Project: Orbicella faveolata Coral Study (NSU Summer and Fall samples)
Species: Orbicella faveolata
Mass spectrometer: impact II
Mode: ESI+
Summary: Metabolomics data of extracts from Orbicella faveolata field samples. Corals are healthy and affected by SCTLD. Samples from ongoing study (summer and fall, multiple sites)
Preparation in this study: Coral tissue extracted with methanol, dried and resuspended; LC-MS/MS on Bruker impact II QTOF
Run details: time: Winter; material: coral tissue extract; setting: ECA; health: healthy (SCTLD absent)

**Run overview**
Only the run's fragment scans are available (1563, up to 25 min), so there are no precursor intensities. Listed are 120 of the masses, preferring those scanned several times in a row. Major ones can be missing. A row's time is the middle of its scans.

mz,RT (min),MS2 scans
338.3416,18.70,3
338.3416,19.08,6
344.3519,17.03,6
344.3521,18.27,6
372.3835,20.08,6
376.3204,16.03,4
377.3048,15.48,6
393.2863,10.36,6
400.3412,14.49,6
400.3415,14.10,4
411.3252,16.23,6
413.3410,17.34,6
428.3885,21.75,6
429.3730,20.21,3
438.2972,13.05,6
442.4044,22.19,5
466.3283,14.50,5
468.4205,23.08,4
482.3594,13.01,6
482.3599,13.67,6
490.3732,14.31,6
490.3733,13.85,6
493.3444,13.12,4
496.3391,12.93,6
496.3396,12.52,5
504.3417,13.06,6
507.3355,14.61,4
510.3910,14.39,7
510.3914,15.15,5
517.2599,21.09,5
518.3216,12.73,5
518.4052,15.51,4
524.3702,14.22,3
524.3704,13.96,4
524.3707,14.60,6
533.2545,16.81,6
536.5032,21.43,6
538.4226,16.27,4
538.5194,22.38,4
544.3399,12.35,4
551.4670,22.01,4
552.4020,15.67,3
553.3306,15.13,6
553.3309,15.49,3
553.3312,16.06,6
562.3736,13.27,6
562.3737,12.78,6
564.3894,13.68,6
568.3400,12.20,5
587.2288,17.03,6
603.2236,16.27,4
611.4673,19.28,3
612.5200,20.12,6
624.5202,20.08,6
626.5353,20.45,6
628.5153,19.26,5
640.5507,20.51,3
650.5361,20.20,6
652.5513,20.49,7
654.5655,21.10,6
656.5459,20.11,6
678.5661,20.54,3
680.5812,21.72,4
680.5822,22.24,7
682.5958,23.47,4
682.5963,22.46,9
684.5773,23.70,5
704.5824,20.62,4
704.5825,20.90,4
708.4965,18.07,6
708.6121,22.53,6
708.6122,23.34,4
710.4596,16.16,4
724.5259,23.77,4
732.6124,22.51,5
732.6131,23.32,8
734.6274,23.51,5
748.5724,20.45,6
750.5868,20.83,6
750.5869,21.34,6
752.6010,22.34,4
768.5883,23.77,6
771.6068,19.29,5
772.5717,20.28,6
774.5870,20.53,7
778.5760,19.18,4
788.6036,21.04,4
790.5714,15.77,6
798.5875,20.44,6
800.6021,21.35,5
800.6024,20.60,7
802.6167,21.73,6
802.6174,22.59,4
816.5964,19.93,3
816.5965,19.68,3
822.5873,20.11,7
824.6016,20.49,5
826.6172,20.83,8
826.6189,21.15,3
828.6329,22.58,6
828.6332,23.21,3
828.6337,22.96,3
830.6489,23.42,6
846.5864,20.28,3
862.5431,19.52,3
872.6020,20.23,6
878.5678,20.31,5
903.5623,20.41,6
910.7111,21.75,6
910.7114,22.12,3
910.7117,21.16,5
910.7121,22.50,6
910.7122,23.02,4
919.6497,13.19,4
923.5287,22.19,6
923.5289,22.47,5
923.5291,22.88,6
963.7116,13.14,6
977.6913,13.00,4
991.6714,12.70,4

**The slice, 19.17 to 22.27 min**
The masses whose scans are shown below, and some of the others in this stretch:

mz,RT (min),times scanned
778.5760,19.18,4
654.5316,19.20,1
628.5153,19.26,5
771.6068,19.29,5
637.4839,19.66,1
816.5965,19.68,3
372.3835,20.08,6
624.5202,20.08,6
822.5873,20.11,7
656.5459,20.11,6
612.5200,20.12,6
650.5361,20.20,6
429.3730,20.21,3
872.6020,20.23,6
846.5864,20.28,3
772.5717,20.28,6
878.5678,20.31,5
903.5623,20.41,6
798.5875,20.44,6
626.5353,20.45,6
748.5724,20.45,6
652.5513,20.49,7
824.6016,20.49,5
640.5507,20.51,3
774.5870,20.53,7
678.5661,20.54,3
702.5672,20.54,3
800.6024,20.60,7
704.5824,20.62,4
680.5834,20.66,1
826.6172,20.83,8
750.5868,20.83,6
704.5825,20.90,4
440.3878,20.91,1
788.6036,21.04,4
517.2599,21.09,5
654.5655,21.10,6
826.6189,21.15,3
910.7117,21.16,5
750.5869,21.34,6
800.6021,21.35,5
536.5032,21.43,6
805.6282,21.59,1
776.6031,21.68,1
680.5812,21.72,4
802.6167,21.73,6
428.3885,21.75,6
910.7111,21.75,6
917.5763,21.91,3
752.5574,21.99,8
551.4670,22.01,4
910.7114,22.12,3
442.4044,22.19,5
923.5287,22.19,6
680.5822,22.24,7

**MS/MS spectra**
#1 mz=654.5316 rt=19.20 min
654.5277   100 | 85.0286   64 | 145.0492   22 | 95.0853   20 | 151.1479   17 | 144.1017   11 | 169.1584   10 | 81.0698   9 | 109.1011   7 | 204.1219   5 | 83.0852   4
Small ions: 169.1584 C11H21O+, 151.1479 C11H19+, 144.1017 C7H14NO2+, 109.1011 C8H13+, 95.0853 C7H11+, 85.0286 C4H5O2+, 83.0852 C6H11+, 81.0698 C6H9+.

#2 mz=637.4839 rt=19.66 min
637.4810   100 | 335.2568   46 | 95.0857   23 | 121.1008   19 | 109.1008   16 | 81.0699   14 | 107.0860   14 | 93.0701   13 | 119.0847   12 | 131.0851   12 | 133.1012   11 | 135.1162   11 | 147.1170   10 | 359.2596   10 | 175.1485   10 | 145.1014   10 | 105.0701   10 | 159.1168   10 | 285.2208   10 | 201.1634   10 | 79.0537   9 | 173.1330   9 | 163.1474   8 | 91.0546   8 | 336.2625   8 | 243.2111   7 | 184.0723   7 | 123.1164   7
The ion is C41H65O5+. Estimated probability 0.92.
Fragment ions: 637.4810: C41H65O5+ (precursor); 285.2208: C20H29O+; 243.2111: C18H27+; 201.1634: C15H21+; 175.1485: C13H19+; 173.1330: C13H17+; 163.1474: C12H19+; 159.1168: C12H15+; 147.1170: C11H15+; 145.1014: C11H13+; 135.1162: C10H15+; 133.1012: C10H13+; 131.0851: C10H11+; 123.1164: C9H15+; 121.1008: C9H13+; 119.0847: C9H11+; 109.1008: C8H13+; 107.0860: C8H11+; 105.0701: C8H9+; 95.0857: C7H11+; 93.0701: C7H9+; 91.0546: C7H7+; 81.0699: C6H9+; 79.0537: C6H7+

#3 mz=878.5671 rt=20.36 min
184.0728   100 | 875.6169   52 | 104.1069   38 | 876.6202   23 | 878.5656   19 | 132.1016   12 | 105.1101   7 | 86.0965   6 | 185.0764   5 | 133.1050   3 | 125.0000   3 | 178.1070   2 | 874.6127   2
Level 3: PC 44:12 | C52H80NO8P | [M+H]+.
Fragment ions: 878.5656: C52H81NO8P+ (precursor); 132.1016: C6H14NO2+; 104.1069: C5H14NO+; 86.0965: C5H12N+

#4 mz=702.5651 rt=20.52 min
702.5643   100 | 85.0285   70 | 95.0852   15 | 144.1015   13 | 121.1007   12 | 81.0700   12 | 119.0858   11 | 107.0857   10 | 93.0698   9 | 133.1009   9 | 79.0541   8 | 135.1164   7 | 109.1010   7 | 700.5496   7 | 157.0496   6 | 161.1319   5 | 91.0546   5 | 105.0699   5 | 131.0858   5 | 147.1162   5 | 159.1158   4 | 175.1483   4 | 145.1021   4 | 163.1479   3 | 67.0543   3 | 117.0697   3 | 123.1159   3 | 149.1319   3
Precursor ion composition C43H76NO6+; no structure assigned.
Fragment ions: 702.5643: C43H76NO6+ (precursor); 175.1483: C13H19+; 163.1479: C12H19+; 161.1319: C12H17+; 159.1158: C12H15+; 157.0496: C7H9O4+; 149.1319: C11H17+; 147.1162: C11H15+; 135.1164: C10H15+; 133.1009: C10H13+; 131.0858: C10H11+; 123.1159: C9H15+; 121.1007: C9H13+; 119.0858: C9H11+; 117.0697: C9H9+; 109.1010: C8H13+; 107.0857: C8H11+; 105.0699: C8H9+; 95.0852: C7H11+; 93.0698: C7H9+; 91.0546: C7H7+; 85.0285: C4H5O2+; 81.0700: C6H9+; 79.0541: C6H7+; 67.0543: C5H7+

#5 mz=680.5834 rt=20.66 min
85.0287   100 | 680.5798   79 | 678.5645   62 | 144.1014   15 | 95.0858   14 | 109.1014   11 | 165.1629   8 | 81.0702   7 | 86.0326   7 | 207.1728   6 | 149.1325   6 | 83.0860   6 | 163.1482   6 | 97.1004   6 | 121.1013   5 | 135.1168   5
Small ions: 163.1482 C12H19+, 149.1325 C11H17+, 144.1014 C7H14NO2+, 109.1014 C8H13+, 95.0858 C7H11+, 85.0287 C4H5O2+, 83.0860 C6H11+, 81.0702 C6H9+. Tentative formulas, best first: C41H78NO6+, score 0.35.

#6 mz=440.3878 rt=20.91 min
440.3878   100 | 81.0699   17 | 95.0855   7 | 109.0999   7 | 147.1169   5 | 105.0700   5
The ion is C30H50NO+. Estimated probability 0.99.
Fragment ions: 440.3878: C30H50NO+ (precursor); 147.1169: C11H15+; 105.0700: C8H9+; 95.0855: C7H11+; 81.0699: C6H9+

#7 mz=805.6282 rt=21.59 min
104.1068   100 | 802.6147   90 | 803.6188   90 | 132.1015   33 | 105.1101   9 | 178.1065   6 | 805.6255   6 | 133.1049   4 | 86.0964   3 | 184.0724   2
Ion formula probably C47H85N2O8+.

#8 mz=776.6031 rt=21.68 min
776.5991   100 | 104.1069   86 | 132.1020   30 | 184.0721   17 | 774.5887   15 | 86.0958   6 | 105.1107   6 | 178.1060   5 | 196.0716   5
Ion formula probably C46H82NO8+.
Fragment ions: 776.5991: C46H82NO8+ (precursor); 132.1020: C6H14NO2+; 104.1069: C5H14NO+; 86.0958: C5H12N+

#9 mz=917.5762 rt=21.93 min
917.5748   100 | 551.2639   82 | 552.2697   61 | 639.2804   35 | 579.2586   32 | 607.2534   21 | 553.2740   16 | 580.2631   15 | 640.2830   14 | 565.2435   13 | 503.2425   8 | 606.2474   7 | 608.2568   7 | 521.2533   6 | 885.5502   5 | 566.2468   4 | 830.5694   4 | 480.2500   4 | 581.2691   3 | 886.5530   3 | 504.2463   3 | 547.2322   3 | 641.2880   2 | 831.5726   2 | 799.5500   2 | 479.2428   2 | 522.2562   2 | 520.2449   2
Ion C56H77N4O7+, likely [M+H]+ of C56H76N4O7; structure open. Estimated probability 0.74. Class: Tetrapyrroles and derivatives. A better scan would help confirm this.
Fragment ions: 917.5748: C56H77N4O7+ (precursor); 885.5502: C55H73N4O6+ (CH4O lost); 639.2804: C36H39N4O7+; 607.2534: C35H35N4O6+; 606.2474: C37H36NO7+; 579.2586: C34H35N4O5+; 565.2435: C33H33N4O5+; 552.2697: C30H38N3O7+; 551.2639: C33H35N4O4+; 480.2500: C27H34N3O5+
Possible structures for C56H76N4O7 [M+H]+ (probability): C=Cc1c(C)c2cc3nc(c4c5nc(cc6[nH]c(cc1[nH]2)c(C)c6CC)C(C)=C5C(=O)OC4(OC)C(=O)OC)C(CCC(=O)OCC=C(C)CCCC(C)CCCC(C)CCCC(C)C)C3C: 0.29; C=Cc1c2[nH]c(c1C)C=C1N=C(C(=C(O)C(=O)OC)C3=NC(=CC4=NC(=C2)C(C)=C4CC)C(C)=C3C(=O)OC)C(CCC(=O)OCC=C(C)CCCC(C)CCCC(C)CCCC(C)C)C1C: 0.20; none of these: 0.51

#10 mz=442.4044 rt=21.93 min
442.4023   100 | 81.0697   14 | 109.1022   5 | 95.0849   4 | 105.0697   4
The ion is C30H52NO+. A better scan would help confirm this. Estimated probability 0.91.
Fragment ions: 442.4023: C30H52NO+ (precursor); 105.0697: C8H9+; 95.0849: C7H11+; 81.0697: C6H9+

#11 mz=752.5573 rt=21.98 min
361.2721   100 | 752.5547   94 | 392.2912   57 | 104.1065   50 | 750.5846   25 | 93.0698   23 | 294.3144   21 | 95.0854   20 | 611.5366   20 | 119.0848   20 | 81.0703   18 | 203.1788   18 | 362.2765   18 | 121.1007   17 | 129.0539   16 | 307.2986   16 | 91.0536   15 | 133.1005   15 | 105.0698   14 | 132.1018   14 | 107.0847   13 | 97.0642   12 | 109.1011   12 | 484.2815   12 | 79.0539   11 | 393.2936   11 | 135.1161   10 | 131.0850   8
The ion is C43H79NO7P+. Estimated probability 0.99. Class: Glycerophospholipids.
Fragment ions: 752.5547: C43H79NO7P+ (precursor); 484.2815: C25H43NO6P+; 392.2912: C20H43NO4P+; 307.2986: C21H39O+; 294.3144: C20H40N+; 203.1788: C15H23+; 135.1161: C10H15+; 133.1005: C10H13+; 132.1018: C6H14NO2+; 131.0850: C10H11+; 129.0539: C6H9O3+; 121.1007: C9H13+; 119.0848: C9H11+; 109.1011: C8H13+; 107.0847: C8H11+; 105.0698: C8H9+; 104.1065: C5H14NO+; 97.0642: C6H9O+; 95.0854: C7H11+; 93.0698: C7H9+; 91.0536: C7H7+; 81.0703: C6H9+; 79.0539: C6H7+

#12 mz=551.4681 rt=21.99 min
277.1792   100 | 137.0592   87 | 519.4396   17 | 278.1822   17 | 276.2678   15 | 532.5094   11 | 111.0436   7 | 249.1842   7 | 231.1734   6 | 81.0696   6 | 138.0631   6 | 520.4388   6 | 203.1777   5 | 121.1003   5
Small ions: 111.0436 C6H7O2+, 81.0696 C6H9+.

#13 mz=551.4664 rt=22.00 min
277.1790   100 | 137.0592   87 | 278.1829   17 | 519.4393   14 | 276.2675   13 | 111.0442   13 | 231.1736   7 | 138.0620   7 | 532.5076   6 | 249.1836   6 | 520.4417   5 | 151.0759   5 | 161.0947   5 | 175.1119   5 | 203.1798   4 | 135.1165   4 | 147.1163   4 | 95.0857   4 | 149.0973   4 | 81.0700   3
Tentative formulas, best first: C34H63O5+, score 0.81. If right, neutral C34H62O5, [M+H]+. If C34H63O5+: fragments: 519.4393 C33H59O4+, 277.1790 C17H25O3+, 231.1736 C16H23O+, 203.1798 C15H23+, 175.1119 C12H15O+, 151.0759 C9H11O2+, 137.0592 C8H9O2+, 111.0442 C6H7O2+.

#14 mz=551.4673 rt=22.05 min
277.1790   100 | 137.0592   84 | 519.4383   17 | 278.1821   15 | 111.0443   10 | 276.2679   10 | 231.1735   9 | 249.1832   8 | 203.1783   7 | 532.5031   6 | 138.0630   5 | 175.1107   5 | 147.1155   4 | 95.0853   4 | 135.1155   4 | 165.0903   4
Small ions: 111.0443 C6H7O2+. Tentative formulas, best first: C34H63O5+, score 0.47.

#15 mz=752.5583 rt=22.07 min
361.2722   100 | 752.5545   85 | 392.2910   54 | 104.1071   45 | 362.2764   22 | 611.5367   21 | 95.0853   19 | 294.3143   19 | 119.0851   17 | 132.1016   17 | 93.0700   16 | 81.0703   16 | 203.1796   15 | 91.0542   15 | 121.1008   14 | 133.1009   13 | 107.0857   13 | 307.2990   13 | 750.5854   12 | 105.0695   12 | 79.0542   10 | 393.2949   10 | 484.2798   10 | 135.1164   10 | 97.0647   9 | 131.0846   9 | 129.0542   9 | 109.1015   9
The ion is C43H79NO7P+. Estimated probability 0.99. Class: Glycerophospholipids.
Fragment ions: 752.5545: C43H79NO7P+ (precursor); 392.2910: C20H43NO4P+; 307.2990: C21H39O+; 203.1796: C15H23+; 135.1164: C10H15+; 133.1009: C10H13+; 132.1016: C6H14NO2+; 131.0846: C10H11+; 129.0542: C6H9O3+; 121.1008: C9H13+; 119.0851: C9H11+; 109.1015: C8H13+; 107.0857: C8H11+; 105.0695: C8H9+; 104.1071: C5H14NO+; 97.0647: C6H9O+; 95.0853: C7H11+; 93.0700: C7H9+; 91.0542: C7H7+; 81.0703: C6H9+; 79.0542: C6H7+

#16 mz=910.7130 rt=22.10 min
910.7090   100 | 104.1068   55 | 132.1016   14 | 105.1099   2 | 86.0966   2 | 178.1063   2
Ion formula probably C56H96NO8+.
Fragment ions: 910.7090: C56H96NO8+ (precursor); 132.1016: C6H14NO2+; 104.1068: C5H14NO+

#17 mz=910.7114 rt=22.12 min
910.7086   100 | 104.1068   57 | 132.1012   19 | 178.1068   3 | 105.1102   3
Ion formula probably C56H96NO8+.
Fragment ions: 910.7086: C56H96NO8+ (precursor); 178.1068: C7H16NO4+; 132.1012: C6H14NO2+; 104.1068: C5H14NO+

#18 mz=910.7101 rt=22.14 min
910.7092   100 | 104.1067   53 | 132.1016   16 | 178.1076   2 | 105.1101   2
Ion formula probably C56H96NO8+.
Fragment ions: 910.7092: C56H96NO8+ (precursor); 132.1016: C6H14NO2+; 104.1067: C5H14NO+

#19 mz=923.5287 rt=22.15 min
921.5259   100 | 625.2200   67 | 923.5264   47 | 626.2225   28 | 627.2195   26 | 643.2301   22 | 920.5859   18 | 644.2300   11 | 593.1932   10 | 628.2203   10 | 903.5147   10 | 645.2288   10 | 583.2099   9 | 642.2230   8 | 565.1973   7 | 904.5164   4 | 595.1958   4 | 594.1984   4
Ion formula probably C55H72N4NaO7+. This ion alone may not settle the call.

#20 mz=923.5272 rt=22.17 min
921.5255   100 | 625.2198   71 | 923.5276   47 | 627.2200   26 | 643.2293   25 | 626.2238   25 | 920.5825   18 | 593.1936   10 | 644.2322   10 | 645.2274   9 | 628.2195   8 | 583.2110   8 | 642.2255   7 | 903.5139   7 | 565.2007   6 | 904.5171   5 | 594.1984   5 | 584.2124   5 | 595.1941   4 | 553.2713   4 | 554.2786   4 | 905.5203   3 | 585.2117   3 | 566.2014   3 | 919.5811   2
Ion formula probably C55H72N4NaO7+. This ion alone may not settle the call.

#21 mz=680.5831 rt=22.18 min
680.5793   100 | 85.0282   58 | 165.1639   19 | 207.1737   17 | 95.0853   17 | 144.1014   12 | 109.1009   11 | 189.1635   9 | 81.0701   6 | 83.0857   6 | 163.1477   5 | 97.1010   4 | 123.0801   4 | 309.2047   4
Small ions: 165.1639 C12H21+, 163.1477 C12H19+, 144.1014 C7H14NO2+, 123.0801 C8H11O+, 109.1009 C8H13+, 97.1010 C7H13+, 95.0853 C7H11+, 85.0282 C4H5O2+, 83.0857 C6H11+, 81.0701 C6H9+. Tentative formulas, best first: C41H78NO6+, score 0.44.

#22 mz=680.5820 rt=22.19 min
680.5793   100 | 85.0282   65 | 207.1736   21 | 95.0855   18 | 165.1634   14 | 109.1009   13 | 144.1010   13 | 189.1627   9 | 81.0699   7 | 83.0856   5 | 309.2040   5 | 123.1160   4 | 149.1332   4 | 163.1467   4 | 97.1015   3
Small ions: 165.1634 C12H21+, 109.1009 C8H13+, 95.0855 C7H11+, 85.0282 C4H5O2+, 83.0856 C6H11+, 81.0699 C6H9+.

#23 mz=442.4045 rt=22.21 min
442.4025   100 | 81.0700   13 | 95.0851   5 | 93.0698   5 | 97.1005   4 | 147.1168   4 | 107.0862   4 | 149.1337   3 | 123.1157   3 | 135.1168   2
Ion formula probably C30H52NO+. Estimated probability 0.88.
Fragment ions: 442.4025: C30H52NO+ (precursor); 147.1168: C11H15+; 135.1168: C10H15+; 107.0862: C8H11+; 97.1005: C7H13+; 95.0851: C7H11+; 93.0698: C7H9+; 81.0700: C6H9+

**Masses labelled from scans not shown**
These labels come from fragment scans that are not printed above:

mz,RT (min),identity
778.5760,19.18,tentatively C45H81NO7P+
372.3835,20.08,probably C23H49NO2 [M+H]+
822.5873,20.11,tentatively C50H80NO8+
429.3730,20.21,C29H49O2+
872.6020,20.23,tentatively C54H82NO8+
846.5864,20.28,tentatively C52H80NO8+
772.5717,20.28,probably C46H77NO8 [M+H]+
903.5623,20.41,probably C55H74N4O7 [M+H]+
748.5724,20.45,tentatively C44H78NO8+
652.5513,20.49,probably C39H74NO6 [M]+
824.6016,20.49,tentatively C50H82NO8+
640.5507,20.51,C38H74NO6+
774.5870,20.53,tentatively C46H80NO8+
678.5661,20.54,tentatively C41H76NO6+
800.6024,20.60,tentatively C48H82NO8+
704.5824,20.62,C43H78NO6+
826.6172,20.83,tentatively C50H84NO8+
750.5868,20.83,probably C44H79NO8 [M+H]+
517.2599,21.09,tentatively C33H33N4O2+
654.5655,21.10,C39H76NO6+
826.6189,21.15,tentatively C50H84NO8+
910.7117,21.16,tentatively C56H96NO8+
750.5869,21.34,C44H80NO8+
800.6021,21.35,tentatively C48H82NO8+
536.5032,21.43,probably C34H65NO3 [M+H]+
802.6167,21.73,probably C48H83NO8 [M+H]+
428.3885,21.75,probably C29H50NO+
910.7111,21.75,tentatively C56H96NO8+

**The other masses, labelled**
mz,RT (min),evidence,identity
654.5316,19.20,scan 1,unlabelled
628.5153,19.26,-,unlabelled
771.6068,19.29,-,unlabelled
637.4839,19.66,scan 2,C41H65O5+
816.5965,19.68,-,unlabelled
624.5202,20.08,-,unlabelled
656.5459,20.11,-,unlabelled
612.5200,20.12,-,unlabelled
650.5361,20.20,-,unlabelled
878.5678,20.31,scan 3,"PC 44:12, C52H80NO8P [M+H]+"
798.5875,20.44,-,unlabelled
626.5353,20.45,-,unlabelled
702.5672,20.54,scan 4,C43H76NO6+
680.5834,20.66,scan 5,unlabelled
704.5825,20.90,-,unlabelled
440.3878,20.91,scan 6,C30H50NO+
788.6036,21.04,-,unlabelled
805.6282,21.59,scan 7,tentatively C47H85N2O8+
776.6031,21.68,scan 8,tentatively C46H82NO8+
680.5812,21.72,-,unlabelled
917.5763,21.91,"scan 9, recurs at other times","probably C56H76N4O7 [M+H]+ (perhaps background, or a peak's tail)"
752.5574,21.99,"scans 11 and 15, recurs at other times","C43H79NO7P+ (perhaps background, or a peak's tail)"
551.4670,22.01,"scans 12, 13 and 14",unlabelled
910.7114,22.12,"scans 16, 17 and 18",tentatively C56H96NO8+
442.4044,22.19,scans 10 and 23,probably C30H52NO+
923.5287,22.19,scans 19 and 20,tentatively C55H72N4NaO7+
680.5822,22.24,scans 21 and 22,unlabelled